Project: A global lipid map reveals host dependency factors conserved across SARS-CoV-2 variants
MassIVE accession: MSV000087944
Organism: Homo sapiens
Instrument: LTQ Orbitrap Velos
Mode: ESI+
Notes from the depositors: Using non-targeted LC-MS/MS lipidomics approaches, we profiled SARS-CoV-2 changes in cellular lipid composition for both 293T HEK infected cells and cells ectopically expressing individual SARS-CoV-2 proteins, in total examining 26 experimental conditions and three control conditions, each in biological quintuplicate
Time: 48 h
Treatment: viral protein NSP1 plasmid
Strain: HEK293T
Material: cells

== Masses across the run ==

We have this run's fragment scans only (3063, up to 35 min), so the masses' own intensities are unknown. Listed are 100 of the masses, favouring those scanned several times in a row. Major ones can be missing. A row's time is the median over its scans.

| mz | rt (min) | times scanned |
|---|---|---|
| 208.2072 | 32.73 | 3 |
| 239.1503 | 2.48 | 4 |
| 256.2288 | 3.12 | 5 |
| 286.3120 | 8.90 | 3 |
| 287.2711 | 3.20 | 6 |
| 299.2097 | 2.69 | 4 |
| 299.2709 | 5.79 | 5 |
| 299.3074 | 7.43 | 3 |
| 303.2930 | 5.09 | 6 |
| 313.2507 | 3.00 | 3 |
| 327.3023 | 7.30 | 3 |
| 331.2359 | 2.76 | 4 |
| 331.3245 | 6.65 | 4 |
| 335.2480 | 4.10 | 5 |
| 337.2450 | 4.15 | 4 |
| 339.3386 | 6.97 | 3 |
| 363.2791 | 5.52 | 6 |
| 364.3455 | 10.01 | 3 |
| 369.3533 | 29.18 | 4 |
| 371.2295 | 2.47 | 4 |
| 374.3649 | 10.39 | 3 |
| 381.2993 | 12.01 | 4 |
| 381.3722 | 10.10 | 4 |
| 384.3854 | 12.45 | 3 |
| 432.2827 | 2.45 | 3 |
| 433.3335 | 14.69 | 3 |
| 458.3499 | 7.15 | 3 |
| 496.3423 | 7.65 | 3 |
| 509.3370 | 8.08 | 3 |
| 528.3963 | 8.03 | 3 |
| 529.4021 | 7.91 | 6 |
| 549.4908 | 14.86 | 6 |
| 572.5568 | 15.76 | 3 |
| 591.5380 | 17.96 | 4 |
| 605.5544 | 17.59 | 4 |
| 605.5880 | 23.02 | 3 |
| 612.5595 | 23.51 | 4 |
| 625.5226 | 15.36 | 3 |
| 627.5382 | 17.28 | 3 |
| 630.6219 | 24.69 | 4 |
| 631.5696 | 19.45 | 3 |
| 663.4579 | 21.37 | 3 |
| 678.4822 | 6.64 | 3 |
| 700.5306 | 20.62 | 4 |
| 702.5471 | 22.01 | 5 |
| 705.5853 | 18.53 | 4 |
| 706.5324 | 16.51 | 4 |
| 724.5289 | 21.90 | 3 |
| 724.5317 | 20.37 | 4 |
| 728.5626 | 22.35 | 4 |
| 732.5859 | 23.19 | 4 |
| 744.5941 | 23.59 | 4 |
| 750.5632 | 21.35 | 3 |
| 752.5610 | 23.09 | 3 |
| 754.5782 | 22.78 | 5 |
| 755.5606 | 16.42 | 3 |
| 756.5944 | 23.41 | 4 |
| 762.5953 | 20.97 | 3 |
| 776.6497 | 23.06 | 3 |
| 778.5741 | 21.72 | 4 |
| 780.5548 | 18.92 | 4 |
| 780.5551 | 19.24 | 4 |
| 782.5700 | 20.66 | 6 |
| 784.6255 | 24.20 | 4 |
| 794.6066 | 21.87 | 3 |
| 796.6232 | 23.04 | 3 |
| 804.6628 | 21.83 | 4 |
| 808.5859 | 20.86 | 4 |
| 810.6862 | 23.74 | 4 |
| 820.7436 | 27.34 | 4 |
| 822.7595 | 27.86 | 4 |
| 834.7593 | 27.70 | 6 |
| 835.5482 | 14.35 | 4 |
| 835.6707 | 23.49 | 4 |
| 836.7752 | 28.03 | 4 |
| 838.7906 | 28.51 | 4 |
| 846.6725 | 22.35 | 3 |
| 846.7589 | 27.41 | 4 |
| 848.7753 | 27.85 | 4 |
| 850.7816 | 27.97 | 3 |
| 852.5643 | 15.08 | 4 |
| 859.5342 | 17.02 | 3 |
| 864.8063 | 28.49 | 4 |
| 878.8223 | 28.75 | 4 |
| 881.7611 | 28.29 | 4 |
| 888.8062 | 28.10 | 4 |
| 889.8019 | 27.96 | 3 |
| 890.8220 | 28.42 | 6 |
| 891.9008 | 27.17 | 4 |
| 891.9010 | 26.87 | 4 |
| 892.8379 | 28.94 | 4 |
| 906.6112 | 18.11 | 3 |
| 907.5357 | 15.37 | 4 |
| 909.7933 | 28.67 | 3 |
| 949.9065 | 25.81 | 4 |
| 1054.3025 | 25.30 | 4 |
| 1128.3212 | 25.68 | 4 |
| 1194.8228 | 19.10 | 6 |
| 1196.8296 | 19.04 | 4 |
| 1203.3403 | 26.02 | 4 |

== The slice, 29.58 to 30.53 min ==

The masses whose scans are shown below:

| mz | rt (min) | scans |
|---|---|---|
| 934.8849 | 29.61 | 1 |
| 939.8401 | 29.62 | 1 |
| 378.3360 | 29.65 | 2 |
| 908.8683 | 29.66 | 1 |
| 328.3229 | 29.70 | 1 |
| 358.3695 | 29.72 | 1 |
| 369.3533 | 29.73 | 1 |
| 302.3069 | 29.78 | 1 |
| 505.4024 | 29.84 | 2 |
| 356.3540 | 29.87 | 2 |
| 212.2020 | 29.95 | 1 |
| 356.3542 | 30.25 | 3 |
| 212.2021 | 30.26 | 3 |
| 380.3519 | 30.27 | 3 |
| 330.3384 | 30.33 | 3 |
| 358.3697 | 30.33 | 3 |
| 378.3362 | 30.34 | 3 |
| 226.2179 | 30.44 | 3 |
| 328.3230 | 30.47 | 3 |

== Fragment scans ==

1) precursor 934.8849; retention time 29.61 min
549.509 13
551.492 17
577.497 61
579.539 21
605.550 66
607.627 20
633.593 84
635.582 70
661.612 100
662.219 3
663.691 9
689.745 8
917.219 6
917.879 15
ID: Composition C59H116NO6+; not identified further.

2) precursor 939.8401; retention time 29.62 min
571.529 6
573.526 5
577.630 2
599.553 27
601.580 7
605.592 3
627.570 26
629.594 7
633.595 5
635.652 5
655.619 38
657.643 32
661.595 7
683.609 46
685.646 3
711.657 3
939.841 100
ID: Best ion formula, uncertain: C59H112NaO6+. This scan alone may not settle the call.

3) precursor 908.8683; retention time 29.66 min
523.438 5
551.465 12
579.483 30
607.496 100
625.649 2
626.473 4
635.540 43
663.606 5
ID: Composition C57H114NO6+; not identified further. Some main peaks are unassigned, so the spectrum may be mixed.

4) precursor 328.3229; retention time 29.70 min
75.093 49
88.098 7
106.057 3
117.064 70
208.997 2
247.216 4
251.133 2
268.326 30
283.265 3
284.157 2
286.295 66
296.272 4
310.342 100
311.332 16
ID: Best ion formula, uncertain: C20H42NO2+. Some main peaks are unassigned, so the spectrum may be mixed.

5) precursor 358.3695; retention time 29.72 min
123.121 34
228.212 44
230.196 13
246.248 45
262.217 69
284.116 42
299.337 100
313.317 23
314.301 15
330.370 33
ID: Best ion formula, uncertain: C22H48NO2+.

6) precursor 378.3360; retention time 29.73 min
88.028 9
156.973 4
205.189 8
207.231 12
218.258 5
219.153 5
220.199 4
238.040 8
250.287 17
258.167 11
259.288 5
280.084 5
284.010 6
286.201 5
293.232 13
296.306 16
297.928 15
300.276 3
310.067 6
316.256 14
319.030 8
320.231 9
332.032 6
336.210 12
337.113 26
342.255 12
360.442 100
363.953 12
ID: Best ion formula, uncertain: C22H45NNaO2+. This ion alone may not settle the call. Some main peaks are unassigned, so the spectrum may be mixed.

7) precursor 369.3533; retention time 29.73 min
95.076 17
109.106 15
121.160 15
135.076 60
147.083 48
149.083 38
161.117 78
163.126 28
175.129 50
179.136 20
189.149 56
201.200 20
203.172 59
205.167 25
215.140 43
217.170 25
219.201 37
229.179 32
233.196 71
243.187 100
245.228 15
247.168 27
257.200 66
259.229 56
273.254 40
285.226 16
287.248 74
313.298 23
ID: Composition C27H45+; not identified further. This scan alone may not settle the call. Some main peaks are unassigned, so the spectrum may be mixed.

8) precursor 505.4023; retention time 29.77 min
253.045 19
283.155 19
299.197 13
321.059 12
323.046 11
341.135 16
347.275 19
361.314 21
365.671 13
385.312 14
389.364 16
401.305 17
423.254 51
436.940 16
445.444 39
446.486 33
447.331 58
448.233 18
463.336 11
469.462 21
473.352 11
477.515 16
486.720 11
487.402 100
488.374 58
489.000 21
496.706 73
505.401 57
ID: Best ion formula, uncertain: C30H53N2O4+. This scan alone may not settle the call. Some main peaks are unassigned, so the spectrum may be mixed.

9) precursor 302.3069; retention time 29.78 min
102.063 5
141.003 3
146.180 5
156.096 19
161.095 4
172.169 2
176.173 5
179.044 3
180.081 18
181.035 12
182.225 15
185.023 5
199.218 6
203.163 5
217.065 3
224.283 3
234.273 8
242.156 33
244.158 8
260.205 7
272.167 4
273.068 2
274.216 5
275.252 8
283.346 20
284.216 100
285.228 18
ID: Best ion formula, uncertain: C18H40NO2+. Some main peaks are unassigned, so the spectrum may be mixed.

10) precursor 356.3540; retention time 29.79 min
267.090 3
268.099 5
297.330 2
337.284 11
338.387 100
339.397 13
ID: Composition C22H46NO2+; not identified further. This scan alone may not settle the call. Some main peaks are unassigned, so the spectrum may be mixed.

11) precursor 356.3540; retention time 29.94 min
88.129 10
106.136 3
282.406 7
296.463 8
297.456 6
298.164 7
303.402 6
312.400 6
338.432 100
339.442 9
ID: Composition C22H46NO2+; not identified further. Some main peaks are unassigned, so the spectrum may be mixed.

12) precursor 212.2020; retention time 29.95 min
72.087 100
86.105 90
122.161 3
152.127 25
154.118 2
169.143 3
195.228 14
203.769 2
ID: Best ion formula, uncertain: C13H26NO+. Some main peaks are unassigned, so the spectrum may be mixed.

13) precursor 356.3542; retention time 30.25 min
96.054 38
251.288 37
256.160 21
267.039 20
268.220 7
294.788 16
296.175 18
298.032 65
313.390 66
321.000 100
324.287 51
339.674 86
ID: Composition C22H46NO2+; not identified further. Some main peaks are unassigned, so the spectrum may be mixed.

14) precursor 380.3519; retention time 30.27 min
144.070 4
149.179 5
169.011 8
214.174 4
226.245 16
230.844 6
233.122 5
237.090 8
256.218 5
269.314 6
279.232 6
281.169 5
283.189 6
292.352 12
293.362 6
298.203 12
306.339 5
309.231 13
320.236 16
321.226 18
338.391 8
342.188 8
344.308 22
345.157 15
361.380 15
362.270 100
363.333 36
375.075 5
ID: Best ion formula, uncertain: C22H47NNaO2+. This ion alone may not settle the call. Some main peaks are unassigned, so the spectrum may be mixed.

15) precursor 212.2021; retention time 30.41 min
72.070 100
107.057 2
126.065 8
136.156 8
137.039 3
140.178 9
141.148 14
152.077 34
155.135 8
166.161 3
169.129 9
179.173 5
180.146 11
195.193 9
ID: Best ion formula, uncertain: C13H26NO+. Some main peaks are unassigned, so the spectrum may be mixed.

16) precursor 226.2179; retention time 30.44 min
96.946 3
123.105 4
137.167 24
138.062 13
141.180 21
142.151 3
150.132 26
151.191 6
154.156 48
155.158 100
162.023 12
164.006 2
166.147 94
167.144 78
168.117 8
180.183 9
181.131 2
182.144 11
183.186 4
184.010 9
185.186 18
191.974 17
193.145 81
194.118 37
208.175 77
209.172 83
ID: Best ion formula, uncertain: C14H28NO+. This scan alone may not settle the call. Some main peaks are unassigned, so the spectrum may be mixed.

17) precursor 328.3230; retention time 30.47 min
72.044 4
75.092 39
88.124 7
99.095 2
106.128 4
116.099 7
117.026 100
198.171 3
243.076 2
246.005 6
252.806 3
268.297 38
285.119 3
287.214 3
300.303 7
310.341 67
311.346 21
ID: Best ion formula, uncertain: C20H42NO2+. Some main peaks are unassigned, so the spectrum may be mixed.

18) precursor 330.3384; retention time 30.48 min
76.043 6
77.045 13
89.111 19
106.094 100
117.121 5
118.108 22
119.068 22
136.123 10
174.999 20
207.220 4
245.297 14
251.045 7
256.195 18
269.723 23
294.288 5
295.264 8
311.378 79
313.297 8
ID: Best ion formula, uncertain: C20H44NO2+. Some main peaks are unassigned, so the spectrum may be mixed.

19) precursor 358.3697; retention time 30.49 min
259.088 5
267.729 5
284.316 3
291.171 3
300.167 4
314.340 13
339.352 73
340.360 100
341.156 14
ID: Composition C22H48NO2+; not identified further.
Peak assignments: 340.360 = C22H46NO+

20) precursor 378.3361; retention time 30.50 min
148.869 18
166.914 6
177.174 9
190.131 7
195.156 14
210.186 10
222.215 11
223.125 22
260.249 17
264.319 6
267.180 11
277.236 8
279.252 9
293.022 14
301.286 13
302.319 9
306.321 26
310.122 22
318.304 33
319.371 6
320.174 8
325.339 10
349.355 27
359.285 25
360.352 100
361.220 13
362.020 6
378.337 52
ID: Best ion formula, uncertain: C22H45NNaO2+. This ion alone may not settle the call. Some main peaks are unassigned, so the spectrum may be mixed.

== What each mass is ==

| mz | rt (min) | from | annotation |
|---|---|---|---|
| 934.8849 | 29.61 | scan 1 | probably C59H116NO6+ |
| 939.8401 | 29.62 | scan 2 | tentatively C59H112NaO6+ |
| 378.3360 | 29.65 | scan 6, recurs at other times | tentatively C22H45NNaO2+ (the spectrum may be mixed) (perhaps background, or a peak's tail) |
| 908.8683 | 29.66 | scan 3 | probably C57H114NO6+ (the spectrum may be mixed) |
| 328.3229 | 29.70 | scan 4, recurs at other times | tentatively C20H42NO2+ (the spectrum may be mixed) (perhaps background, or a peak's tail) |
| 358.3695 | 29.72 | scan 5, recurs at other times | tentatively C22H48NO2+ (perhaps background, or a peak's tail) |
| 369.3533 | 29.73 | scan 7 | probably C27H45+ (the spectrum may be mixed) |
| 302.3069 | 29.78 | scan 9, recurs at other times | tentatively C18H40NO2+ (the spectrum may be mixed) (perhaps background, or a peak's tail) |
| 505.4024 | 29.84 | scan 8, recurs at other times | tentatively C30H53N2O4+ (the spectrum may be mixed) (perhaps background, or a peak's tail) |
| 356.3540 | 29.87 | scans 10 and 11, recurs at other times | probably C22H46NO2+ (the spectrum may be mixed) (perhaps background, or a peak's tail) |
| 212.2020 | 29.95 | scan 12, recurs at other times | tentatively C13H26NO+ (the spectrum may be mixed) (perhaps background, or a peak's tail) |
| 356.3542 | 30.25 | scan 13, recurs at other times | probably C22H46NO2+ (the spectrum may be mixed) (perhaps background, or a peak's tail) |
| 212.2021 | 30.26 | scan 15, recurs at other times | tentatively C13H26NO+ (the spectrum may be mixed) (perhaps background, or a peak's tail) |
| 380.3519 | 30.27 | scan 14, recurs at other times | tentatively C22H47NNaO2+ (the spectrum may be mixed) (perhaps background, or a peak's tail) |
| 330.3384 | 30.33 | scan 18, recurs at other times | tentatively C20H44NO2+ (the spectrum may be mixed) (perhaps background, or a peak's tail) |
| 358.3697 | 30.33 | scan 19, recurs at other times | C22H48NO2+ (perhaps background, or a peak's tail) |
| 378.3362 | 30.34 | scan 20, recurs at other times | tentatively C22H45NNaO2+ (the spectrum may be mixed) (perhaps background, or a peak's tail) |
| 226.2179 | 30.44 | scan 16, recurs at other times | tentatively C14H28NO+ (the spectrum may be mixed) (perhaps background, or a peak's tail) |
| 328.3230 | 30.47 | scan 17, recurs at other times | tentatively C20H42NO2+ (the spectrum may be mixed) (perhaps background, or a peak's tail) |